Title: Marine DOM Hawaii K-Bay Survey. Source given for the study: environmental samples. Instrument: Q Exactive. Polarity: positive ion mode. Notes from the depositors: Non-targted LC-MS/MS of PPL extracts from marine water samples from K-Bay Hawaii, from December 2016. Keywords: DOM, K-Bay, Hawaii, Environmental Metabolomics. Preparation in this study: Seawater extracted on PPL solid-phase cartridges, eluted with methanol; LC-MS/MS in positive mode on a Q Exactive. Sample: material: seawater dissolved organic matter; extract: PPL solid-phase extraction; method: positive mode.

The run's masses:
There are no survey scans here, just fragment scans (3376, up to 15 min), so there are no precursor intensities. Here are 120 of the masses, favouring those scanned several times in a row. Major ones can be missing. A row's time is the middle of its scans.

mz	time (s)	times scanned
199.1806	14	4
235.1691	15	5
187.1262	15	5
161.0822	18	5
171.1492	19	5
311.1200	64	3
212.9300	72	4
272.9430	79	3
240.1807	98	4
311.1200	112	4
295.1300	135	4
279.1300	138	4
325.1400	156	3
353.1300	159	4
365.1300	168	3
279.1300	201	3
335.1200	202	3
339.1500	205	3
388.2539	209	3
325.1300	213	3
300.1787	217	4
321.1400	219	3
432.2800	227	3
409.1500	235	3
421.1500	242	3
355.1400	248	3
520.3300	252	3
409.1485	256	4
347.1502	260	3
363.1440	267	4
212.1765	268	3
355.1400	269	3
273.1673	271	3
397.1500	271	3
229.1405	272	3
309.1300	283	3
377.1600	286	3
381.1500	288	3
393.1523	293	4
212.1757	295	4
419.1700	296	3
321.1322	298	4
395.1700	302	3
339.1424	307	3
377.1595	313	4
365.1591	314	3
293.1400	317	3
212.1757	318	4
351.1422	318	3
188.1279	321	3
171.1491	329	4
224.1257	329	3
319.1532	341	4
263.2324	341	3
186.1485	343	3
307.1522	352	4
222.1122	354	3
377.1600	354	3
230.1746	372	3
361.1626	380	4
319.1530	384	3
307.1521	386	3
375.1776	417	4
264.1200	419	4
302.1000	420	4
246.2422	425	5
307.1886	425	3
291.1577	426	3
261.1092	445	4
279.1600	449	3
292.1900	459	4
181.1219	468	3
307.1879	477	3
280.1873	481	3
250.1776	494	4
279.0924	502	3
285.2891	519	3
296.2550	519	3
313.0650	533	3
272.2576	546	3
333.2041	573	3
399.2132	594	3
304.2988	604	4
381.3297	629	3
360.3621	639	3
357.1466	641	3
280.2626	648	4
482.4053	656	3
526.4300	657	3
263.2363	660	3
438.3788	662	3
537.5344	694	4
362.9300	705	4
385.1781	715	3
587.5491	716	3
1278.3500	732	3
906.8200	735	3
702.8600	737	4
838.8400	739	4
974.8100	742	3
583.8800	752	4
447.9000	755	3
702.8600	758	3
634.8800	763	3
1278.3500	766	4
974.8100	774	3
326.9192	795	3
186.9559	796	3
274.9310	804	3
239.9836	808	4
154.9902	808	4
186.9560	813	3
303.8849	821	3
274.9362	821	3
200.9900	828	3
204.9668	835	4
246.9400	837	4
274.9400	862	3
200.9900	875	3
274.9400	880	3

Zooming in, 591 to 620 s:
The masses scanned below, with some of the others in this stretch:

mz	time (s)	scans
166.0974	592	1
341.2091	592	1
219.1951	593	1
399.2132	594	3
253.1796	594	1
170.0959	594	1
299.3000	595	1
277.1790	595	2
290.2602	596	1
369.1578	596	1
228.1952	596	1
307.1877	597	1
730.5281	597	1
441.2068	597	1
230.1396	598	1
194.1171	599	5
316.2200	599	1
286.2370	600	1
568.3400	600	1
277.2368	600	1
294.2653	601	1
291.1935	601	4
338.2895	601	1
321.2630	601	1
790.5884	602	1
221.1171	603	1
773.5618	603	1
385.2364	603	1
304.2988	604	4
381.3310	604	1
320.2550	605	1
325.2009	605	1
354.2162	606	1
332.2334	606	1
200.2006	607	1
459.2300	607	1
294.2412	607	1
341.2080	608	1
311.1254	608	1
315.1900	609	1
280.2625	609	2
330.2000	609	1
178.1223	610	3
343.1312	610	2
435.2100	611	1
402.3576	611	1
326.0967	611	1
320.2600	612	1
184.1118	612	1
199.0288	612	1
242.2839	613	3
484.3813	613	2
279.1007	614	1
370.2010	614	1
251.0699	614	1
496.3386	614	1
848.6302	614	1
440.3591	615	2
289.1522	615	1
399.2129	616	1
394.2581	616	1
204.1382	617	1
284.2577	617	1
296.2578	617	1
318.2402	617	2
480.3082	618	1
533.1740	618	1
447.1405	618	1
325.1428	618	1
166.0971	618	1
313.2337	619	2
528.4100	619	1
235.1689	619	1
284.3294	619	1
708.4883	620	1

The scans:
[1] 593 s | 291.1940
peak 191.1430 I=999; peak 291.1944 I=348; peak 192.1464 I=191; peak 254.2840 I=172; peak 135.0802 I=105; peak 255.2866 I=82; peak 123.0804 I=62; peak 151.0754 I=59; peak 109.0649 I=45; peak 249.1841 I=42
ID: Ion formula C18H27O3+; adduct and structure open. (p = 0.99).
Annotated peaks:
- 109.0649: C7H9O+
- 123.0804: C8H11O+
- 135.0802: C9H11O+
- 151.0754: C9H11O2+
- 191.1430: C13H19O+
- 249.1841: C16H25O2+
- 291.1944: C18H27O3+ (precursor)

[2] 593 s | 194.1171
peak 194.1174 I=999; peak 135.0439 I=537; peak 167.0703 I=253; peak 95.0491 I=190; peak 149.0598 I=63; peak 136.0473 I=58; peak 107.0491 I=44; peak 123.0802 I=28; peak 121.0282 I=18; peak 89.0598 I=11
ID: Ion formula C11H16NO2+; adduct and structure open. (p = 0.92).
Annotated peaks:
- 95.0491: C6H7O+
- 107.0491: C7H7O+
- 123.0802: C8H11O+
- 135.0439: C8H7O2+
- 149.0598: C9H9O2+
- 194.1174: C11H16NO2+ (precursor)

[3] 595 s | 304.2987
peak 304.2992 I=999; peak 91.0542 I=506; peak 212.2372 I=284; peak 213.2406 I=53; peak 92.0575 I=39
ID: [M]+ of C21H38N: Benzododecinium, CCCCCCCCCCCC[N+](C)(C)Cc1ccccc1, or an isomer much like it. (p = 0.96). Likely class: Benzene and substituted derivatives.
Annotated peaks:
- 91.0542: C7H7+
- 212.2372: C14H30N+
- 304.2992: C21H38N+ (precursor)

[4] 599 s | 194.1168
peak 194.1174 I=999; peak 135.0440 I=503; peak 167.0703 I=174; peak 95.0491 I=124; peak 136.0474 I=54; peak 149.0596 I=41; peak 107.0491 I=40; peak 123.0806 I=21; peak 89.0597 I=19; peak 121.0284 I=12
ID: Ion formula C11H16NO2+; adduct and structure open. (p = 0.92).
Annotated peaks:
- 95.0491: C6H7O+
- 107.0491: C7H7O+
- 123.0806: C8H11O+
- 135.0440: C8H7O2+
- 149.0596: C9H9O2+
- 194.1174: C11H16NO2+ (precursor)

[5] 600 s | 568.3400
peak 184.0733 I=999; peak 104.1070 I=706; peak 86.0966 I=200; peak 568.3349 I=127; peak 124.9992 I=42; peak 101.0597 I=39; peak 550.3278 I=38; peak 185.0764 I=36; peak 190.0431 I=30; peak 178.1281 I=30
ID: [M+H]+ of LPC 22:6, C30H50NO7P (rule-based lipid annotation).
Annotated peaks:
- 86.0966: C5H12N+
- 104.1070: C5H14NO+
- 124.9992: C2H6O4P+
- 184.0733: C5H15NO4P+
- 568.3349: C30H51NO7P+ (precursor)

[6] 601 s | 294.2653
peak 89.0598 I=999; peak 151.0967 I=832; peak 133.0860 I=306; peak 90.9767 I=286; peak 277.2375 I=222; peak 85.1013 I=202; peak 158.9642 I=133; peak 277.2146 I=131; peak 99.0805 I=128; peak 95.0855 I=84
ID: C15H36NO4+; most likely C15H32O4 as [M+NH4]+. No structure assigned. (p = 0.94).
Annotated peaks:
- 85.1013: C6H13+
- 95.0855: C7H11+
- 99.0805: C6H11O+
- 151.0967: C6H15O4+
- 277.2375: C15H33O4+
Candidates for C15H32O4 [M+NH4]+, with the chance of each:
- 0.49 2-[2-(2-nonoxyethoxy)ethoxy]ethanol, CCCCCCCCCOCCOCCOCCO
- 0.04 2-[2-[2-(7-methyloctoxy)ethoxy]ethoxy]ethanol, CC(C)CCCCCCOCCOCCOCCO
- 0.04 2-[2-[2-(6-methyloctoxy)ethoxy]ethoxy]ethanol, CCC(C)CCCCCOCCOCCOCCO
- 0.43 not listed

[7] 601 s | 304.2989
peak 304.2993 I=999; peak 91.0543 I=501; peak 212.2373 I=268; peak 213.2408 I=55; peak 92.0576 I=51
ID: [M]+ of C21H38N: Benzododecinium, CCCCCCCCCCCC[N+](C)(C)Cc1ccccc1, or an isomer much like it. (p = 0.96).
Annotated peaks:
- 91.0543: C7H7+
- 212.2373: C14H30N+
- 304.2993: C21H38N+ (precursor)

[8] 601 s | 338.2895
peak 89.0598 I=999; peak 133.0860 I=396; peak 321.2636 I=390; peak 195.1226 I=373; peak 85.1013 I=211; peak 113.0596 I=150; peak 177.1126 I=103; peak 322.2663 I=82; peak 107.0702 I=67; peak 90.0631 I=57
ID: C17H40NO5+; most likely C17H36O5 as [M+NH4]+. No structure assigned. (p = 0.97).
Annotated peaks:
- 85.1013: C6H13+
- 107.0702: C4H11O3+
- 113.0596: C6H9O2+
- 195.1226: C8H19O5+
- 321.2636: C17H37O5+
Candidates for C17H36O5 [M+NH4]+, with the chance of each:
- 0.34 2-[2-[2-(2-nonoxyethoxy)ethoxy]ethoxy]ethanol, CCCCCCCCCOCCOCCOCCOCCO
- 0.06 2-[2-[2-[2-(7-methyloctoxy)ethoxy]ethoxy]ethoxy]ethanol, CC(C)CCCCCCOCCOCCOCCOCCO
- 0.60 not listed

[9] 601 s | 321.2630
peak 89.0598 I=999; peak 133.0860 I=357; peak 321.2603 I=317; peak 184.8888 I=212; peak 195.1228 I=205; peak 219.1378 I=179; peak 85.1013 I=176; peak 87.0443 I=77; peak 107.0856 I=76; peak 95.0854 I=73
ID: Elutes with scan 8, and the two masses fit one molecule, C17H36O5, as [M+NH4]+ there and [M+H]+ here. So this ion is probably C17H37O5+.
Annotated peaks:
- 85.1013: C6H13+
- 87.0443: C4H7O2+
- 95.0854: C7H11+
- 107.0856: C8H11+
- 195.1228: C8H19O5+
- 321.2603: C17H37O5+ (precursor)
Candidates for C17H36O5 [M+H]+, with the chance of each:
- 0.35 2-[2-[2-(2-nonoxyethoxy)ethoxy]ethoxy]ethanol, CCCCCCCCCOCCOCCOCCOCCO
- 0.65 not listed

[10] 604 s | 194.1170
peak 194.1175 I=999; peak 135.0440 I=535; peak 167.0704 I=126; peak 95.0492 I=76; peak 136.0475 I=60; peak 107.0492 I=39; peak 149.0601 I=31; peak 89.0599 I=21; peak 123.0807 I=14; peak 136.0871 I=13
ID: Ion formula C11H16NO2+; adduct and structure open. (p = 1.00).
Annotated peaks:
- 95.0492: C6H7O+
- 107.0492: C7H7O+
- 135.0440: C8H7O2+
- 149.0601: C9H9O2+
- 194.1175: C11H16NO2+ (precursor)
Candidates for C11H16NO2 [M]+, with the chance of each:
- 0.09 (4-carboxyphenyl)methyl-trimethylazanium, C[N+](C)(C)Cc1ccc(C(=O)O)cc1
- 0.05 C[N+](C)(C)CC(=O)c1ccc(O)cc1 (in silico)
- 0.86 not listed

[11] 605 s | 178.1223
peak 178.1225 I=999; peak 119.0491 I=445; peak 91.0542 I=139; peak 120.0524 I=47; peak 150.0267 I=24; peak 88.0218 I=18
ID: Ion formula C11H16NO+; adduct and structure open. (p = 1.00).
Annotated peaks:
- 91.0542: C7H7+
- 119.0491: C8H7O+
- 178.1225: C11H16NO+ (precursor)

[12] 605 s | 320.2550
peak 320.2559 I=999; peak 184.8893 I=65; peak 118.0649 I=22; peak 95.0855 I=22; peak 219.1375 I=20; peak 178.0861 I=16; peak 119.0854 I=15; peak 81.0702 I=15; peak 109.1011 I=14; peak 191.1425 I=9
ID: Low-mass fragments fit 119.0854 C9H11+, 118.0649 C8H8N+, 109.1011 C8H13+, 95.0855 C7H11+, 81.0702 C6H9+. No formula scored well. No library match.

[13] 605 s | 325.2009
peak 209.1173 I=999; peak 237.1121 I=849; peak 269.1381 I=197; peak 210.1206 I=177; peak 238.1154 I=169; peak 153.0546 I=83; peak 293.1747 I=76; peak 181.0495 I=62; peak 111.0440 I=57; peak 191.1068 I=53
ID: C18H29O5+; most likely C18H28O5 as [M+H]+. No structure assigned. (p = 0.83).
Annotated peaks:
- 111.0440: C6H7O2+
- 153.0546: C8H9O3+
- 181.0495: C9H9O4+
- 191.1068: C12H15O2+
- 209.1173: C12H17O3+
- 237.1121: C13H17O4+
- 269.1381: C14H21O5+
- 293.1747: C17H25O4+

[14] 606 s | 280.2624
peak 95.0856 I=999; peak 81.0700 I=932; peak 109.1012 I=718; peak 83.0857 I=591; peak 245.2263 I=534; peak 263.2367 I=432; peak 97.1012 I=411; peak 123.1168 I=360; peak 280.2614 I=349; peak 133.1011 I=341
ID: Likely the lipid FA 18:2 amide (C18H33NO, [M+H]+). (p = 0.77).
Annotated peaks:
- 81.0700: C6H9+
- 83.0857: C6H11+
- 95.0856: C7H11+
- 97.1012: C7H13+
- 109.1012: C8H13+
- 123.1168: C9H15+
- 133.1011: C10H13+
- 245.2263: C18H29+
- 263.2367: C18H31O+
- 280.2614: C18H34NO+ (precursor)

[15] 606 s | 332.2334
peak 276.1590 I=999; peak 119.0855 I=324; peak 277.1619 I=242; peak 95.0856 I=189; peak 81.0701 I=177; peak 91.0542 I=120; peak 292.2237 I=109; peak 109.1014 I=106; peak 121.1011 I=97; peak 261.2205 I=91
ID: Low-mass fragments fit 121.1011 C9H13+, 119.0855 C9H11+, 109.1014 C8H13+, 95.0856 C7H11+, 91.0542 C7H7+, 81.0701 C6H9+. No formula scored well. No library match.

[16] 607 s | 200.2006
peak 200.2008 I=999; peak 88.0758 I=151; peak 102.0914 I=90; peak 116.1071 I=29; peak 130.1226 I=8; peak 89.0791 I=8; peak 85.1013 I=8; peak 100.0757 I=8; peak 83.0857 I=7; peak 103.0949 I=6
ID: [M+H]+ of C12H25NO; probably Dodecanamide, CCCCCCCCCCCC(N)=O or a near isomer. (p = 0.82).
Annotated peaks:
- 83.0857: C6H11+
- 85.1013: C6H13+
- 88.0758: C4H10NO+
- 100.0757: C5H10NO+
- 102.0914: C5H12NO+
- 116.1071: C6H14NO+
- 130.1226: C7H16NO+
- 200.2008: C12H26NO+ (precursor)

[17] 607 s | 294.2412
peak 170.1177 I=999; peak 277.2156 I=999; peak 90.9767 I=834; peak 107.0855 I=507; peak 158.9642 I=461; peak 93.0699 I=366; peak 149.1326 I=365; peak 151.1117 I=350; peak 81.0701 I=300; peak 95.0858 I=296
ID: Tentatively the lipid FA 18:3;O amide (C18H31NO2, [M+H]+). (p = 0.82).
Annotated peaks:
- 81.0701: C6H9+
- 93.0699: C7H9+
- 95.0858: C7H11+
- 107.0855: C8H11+
- 149.1326: C11H17+
- 151.1117: C10H15O+
- 170.1177: C9H16NO2+
- 277.2156: C18H29O2+

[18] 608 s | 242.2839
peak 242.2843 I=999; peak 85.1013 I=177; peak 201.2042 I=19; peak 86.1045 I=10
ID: Ion formula C16H36N+; adduct and structure open. (p = 1.00).
Annotated peaks:
- 85.1013: C6H13+
- 242.2843: C16H36N+ (precursor)

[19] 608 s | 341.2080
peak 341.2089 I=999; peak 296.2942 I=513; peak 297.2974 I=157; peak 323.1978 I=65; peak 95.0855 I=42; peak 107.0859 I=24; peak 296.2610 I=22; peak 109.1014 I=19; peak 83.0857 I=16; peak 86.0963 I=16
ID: Best ion formula, uncertain: C20H30NaO3+. This ion alone may not settle the call.

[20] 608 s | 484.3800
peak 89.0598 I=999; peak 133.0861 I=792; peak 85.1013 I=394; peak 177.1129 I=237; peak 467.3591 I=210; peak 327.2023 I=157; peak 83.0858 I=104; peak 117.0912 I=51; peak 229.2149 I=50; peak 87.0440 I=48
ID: Low-mass fragments fit 133.0861 C6H13O3+, 117.0912 C6H13O2+, 89.0598 C4H9O2+, 85.1013 C6H13+, 83.0858 C6H11+. No formula scored well. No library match.

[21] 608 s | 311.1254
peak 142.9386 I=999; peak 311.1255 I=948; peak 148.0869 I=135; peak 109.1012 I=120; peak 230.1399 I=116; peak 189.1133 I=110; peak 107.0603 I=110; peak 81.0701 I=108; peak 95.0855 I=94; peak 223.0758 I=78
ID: Low-mass fragments fit 148.0869 C8H10N3+, 109.1012 C8H13+, 107.0603 C6H7N2+, 95.0855 C7H11+, 81.0701 C6H9+. No formula scored well. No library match.

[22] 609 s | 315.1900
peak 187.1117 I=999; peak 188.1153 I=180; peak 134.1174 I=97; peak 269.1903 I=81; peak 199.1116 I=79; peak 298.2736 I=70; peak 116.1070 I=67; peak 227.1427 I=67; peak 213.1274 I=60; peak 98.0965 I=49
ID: Low-mass fragments fit 134.1174 C6H16NO2+, 116.1070 C6H14NO+. Formula candidates: C15H27N2O5+, score 0.09. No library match.

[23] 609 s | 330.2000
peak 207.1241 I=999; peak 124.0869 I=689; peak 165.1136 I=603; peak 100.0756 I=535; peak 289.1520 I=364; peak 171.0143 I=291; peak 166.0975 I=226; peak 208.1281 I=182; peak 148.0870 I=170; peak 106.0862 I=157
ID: Low-mass fragments fit 165.1136 C8H13N4+, 148.0870 C8H10N3+, 124.0869 C6H10N3+, 106.0862 C4H12NO2+, 100.0756 C5H10NO+. No formula scored well. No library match.

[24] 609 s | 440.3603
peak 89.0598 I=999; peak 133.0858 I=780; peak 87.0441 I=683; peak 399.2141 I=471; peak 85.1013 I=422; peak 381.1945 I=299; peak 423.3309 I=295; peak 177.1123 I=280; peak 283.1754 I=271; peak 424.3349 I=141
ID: C22H50NO7+; most likely C22H46O7 as [M+NH4]+. No structure assigned. (p = 0.96).
Annotated peaks:
- 85.1013: C6H13+
- 87.0441: C4H7O2+
- 89.0598: C4H9O2+
- 133.0858: C6H13O3+
- 177.1123: C8H17O4+
- 283.1754: C12H27O7+
- 423.3309: C22H47O7+
Candidates for C22H46O7 [M+NH4]+, with the chance of each:
- 0.47 CCCCCCCCCCOCCOCCOCCOCCOCCOCCO
- 0.04 CC(C)CCCCCCCOCCOCCOCCOCCOCCOCCO
- 0.49 not listed

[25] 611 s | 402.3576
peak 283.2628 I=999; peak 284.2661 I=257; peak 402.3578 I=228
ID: [M]+ of C23H48NO4; probably 2-hexadecanoyloxyethyl-bis(2-hydroxyethyl)-methylazanium, CCCCCCCCCCCCCCCC(=O)OCC[N+](C)(CCO)CCO or a near isomer. (p = 0.70).
Annotated peaks:
- 283.2628: C18H35O2+
- 402.3578: C23H48NO4+ (precursor)

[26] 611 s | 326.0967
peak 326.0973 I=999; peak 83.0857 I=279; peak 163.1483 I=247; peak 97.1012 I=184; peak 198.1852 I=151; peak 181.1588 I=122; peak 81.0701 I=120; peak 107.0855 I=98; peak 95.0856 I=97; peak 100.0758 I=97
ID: Low-mass fragments fit 107.0855 C8H11+, 100.0758 C5H10NO+, 97.1012 C7H13+, 95.0856 C7H11+, 83.0857 C6H11+, 81.0701 C6H9+. Formula candidates: C9H22NNaO8P+, score 0.15; C16H21ClNO2S+, score 0.08. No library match.

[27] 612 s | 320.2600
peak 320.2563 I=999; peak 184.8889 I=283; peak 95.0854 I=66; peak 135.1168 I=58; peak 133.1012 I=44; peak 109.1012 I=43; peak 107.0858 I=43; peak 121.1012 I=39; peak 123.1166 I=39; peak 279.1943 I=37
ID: Low-mass fragments fit 135.1168 C10H15+, 133.1012 C10H13+, 123.1166 C9H15+, 121.1012 C9H13+, 109.1012 C8H13+, 107.0858 C8H11+, 95.0854 C7H11+. No formula scored well. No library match.

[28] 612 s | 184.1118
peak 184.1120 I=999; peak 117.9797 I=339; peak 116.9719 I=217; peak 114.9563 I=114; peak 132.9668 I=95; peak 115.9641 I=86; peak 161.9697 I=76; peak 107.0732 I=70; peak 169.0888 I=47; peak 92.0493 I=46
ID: Likely inorganic or metal-containing ion. (p = 0.80)

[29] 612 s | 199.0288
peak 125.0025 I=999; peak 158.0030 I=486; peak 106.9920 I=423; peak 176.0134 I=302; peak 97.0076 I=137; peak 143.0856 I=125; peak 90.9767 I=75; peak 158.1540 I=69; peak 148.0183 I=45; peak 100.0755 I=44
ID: No formula scored well. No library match.

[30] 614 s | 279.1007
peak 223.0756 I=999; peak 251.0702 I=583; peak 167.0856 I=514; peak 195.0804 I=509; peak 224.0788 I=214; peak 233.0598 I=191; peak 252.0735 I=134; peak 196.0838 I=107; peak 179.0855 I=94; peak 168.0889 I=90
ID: C18H15O3+; most likely C18H14O3 as [M+H]+. No structure assigned. (p = 0.97).
Annotated peaks:
- 167.0856: C13H11+
- 179.0855: C14H11+
- 195.0804: C14H11O+
- 223.0756: C15H11O2+
- 233.0598: C16H9O2+
- 251.0702: C16H11O3+
Candidates for C18H14O3 [M+H]+, with the chance of each:
- 0.34 2-ethoxy-3-phenylnaphthalene-1,4-dione, CCOC1=C(c2ccccc2)C(=O)c2ccccc2C1=O
- 0.12 2-ethoxy-6-phenylnaphthalene-1,4-dione, CCOC1=CC(=O)c2cc(-c3ccccc3)ccc2C1=O
- 0.05 2-(4-ethoxyphenyl)naphthalene-1,4-dione, CCOc1ccc(C2=CC(=O)c3ccccc3C2=O)cc1
- 0.03 2-ethoxy-5-phenylnaphthalene-1,4-dione, CCOC1=CC(=O)c2c(cccc2-c2ccccc2)C1=O
- 0.46 not listed

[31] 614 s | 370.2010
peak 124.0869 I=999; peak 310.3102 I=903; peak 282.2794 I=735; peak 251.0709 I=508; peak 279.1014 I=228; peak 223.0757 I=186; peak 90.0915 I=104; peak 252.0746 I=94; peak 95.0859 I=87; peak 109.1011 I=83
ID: Best ion formula, uncertain: C22H28NO4+. This scan alone may not settle the call. Some main peaks are unassigned, so the spectrum may be mixed.

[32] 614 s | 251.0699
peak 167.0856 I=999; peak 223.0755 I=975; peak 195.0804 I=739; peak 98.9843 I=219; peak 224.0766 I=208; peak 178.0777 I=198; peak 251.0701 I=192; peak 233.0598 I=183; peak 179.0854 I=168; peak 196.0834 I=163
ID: Ion formula C16H11O3+; adduct and structure open. (p = 1.00).
Annotated peaks:
- 167.0856: C13H11+
- 178.0777: C14H10+•
- 179.0854: C14H11+
- 195.0804: C14H11O+
- 223.0755: C15H11O2+
- 233.0598: C16H9O2+
- 251.0701: C16H11O3+ (precursor)

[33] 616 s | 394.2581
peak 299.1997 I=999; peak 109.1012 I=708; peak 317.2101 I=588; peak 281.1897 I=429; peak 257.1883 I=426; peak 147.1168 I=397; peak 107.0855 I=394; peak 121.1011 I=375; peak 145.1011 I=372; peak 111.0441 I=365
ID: C22H36NO5+; most likely C22H32O5 as [M+NH4]+. No structure assigned. (p = 0.98).
Annotated peaks:
- 107.0855: C8H11+
- 109.1012: C8H13+
- 111.0441: C6H7O2+
- 121.1011: C9H13+
- 145.1011: C11H13+
- 147.1168: C11H15+
- 281.1897: C20H25O+
- 299.1997: C20H27O2+
- 317.2101: C20H29O3+

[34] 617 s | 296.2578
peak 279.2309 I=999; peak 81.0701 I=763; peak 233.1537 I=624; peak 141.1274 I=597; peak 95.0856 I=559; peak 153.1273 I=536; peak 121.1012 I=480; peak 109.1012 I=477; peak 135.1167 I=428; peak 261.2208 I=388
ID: Ion formula C18H34NO2+; adduct and structure open. (p = 1.00).
Annotated peaks:
- 81.0701: C6H9+
- 95.0856: C7H11+
- 109.1012: C8H13+
- 121.1012: C9H13+
- 135.1167: C10H15+
- 141.1274: C9H17O+
- 153.1273: C10H17O+
- 261.2208: C18H29O+
- 279.2309: C18H31O2+

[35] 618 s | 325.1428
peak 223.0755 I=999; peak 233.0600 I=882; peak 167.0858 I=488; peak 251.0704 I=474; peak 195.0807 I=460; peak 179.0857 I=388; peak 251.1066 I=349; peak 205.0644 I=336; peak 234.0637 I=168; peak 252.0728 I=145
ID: C20H21O4+; most likely C20H20O4 as [M+H]+. No structure assigned. (p = 0.96).
Annotated peaks:
- 167.0858: C13H11+
- 179.0857: C14H11+
- 195.0807: C14H11O+
- 205.0644: C15H9O+
- 223.0755: C15H11O2+
- 251.0704: C16H11O3+
- 251.1066: C17H15O2+
Candidates for C20H20O4 [M+H]+, with the chance of each:
- 0.34 diethyl (E)-2,3-diphenylbut-2-enedioate, CCOC(=O)C(=C(C(=O)OCC)c1ccccc1)c1ccccc1
- 0.66 not listed

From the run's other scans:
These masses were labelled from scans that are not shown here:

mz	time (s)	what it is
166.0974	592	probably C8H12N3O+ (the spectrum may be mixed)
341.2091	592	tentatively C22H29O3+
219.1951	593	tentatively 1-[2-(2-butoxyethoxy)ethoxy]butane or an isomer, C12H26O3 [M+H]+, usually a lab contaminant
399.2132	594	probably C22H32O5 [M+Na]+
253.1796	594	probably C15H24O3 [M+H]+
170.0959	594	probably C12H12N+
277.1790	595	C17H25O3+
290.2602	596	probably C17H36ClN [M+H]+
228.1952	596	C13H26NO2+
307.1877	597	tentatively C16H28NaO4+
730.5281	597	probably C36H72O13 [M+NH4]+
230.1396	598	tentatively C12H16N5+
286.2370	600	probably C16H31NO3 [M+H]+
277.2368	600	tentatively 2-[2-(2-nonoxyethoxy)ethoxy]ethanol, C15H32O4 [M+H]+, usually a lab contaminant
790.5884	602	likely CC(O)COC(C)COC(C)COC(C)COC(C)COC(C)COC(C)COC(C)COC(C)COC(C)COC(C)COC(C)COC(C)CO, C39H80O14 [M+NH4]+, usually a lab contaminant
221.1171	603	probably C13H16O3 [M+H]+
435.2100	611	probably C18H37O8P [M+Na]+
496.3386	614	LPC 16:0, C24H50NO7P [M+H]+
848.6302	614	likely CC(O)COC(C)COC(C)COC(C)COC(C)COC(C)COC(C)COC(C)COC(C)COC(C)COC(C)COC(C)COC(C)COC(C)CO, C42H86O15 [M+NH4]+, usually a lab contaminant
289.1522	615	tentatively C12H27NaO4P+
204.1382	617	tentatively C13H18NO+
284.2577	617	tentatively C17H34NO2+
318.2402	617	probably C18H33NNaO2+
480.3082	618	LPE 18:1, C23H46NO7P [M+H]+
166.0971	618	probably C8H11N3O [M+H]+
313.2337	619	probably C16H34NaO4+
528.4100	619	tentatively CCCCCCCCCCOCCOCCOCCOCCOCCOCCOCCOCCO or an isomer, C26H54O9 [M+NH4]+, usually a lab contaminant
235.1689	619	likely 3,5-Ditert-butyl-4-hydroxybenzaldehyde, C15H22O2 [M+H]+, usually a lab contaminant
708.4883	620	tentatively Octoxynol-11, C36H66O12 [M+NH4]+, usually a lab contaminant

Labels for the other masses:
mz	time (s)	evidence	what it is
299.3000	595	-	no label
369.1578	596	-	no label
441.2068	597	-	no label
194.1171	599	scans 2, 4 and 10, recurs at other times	C11H16NO2+ (perhaps background, or a peak's tail)
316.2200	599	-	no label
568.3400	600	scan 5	LPC 22:6, C30H50NO7P [M+H]+
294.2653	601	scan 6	probably C15H32O4 [M+NH4]+
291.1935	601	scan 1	C18H27O3+
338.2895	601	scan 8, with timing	probably [M+NH4]+ of the molecule that gives 321.2630 (C17H36O5)
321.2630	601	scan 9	probably C17H36O5 [M+H]+
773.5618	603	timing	probably [M+H]+ of the molecule that gives 790.5884 (C39H80O14), usually a lab contaminant
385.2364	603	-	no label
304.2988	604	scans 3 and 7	Benzododecinium or an isomer, C21H38N [M]+, usually a lab contaminant
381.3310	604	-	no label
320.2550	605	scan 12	no label
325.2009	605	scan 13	probably C18H28O5 [M+H]+
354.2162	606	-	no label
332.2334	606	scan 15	no label
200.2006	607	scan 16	likely Dodecanamide or an isomer, C12H25NO [M+H]+, usually a lab contaminant
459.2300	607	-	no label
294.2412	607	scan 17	tentatively FA 18:3;O amide, C18H31NO2 [M+H]+
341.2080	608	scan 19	tentatively C20H30NaO3+
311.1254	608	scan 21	no label
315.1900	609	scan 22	no label
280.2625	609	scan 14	likely FA 18:2 amide, C18H33NO [M+H]+
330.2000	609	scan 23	no label
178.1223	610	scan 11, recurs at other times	C11H16NO+ (perhaps background, or a peak's tail)
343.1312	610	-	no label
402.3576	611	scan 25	likely 2-hexadecanoyloxyethyl-bis(2-hydroxyethyl)-methylazanium or an isomer, C23H48NO4 [M]+, usually a lab contaminant
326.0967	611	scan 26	no label
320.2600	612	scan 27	no label
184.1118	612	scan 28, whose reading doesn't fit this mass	no label
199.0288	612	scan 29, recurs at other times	no label (perhaps background, or a peak's tail)
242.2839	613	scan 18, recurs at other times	C16H36N+ (perhaps background, or a peak's tail)
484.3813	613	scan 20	no label
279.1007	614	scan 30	probably C18H14O3 [M+H]+
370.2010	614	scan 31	tentatively C22H28NO4+ (the spectrum may be mixed)
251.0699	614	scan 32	C16H11O3+
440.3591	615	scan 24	probably C22H46O7 [M+NH4]+
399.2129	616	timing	probably [M+Na]+ of the molecule that gives 394.2581 (C22H32O5)
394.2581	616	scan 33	probably C22H32O5 [M+NH4]+
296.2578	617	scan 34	C18H34NO2+
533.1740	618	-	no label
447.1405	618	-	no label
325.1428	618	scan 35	probably C20H20O4 [M+H]+
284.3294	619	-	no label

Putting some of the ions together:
- At 601 s, 2 masses probably come from one molecule, C17H36O5: 321.2630 [M+H]+ and 338.2895 [M+NH4]+.
- At 602 s, 2 masses probably come from one molecule, likely CC(O)COC(C)COC(C)COC(C)COC(C)COC(C)COC(C)COC(C)COC(C)COC(C)COC(C)COC(C)COC(C)CO (C39H80O14), usually a lab contaminant: 790.5884 [M+NH4]+ and 773.5618 [M+H]+.
- At 616 s, 2 masses probably come from one molecule, C22H32O5: 394.2581 [M+NH4]+ and 399.2129 [M+Na]+.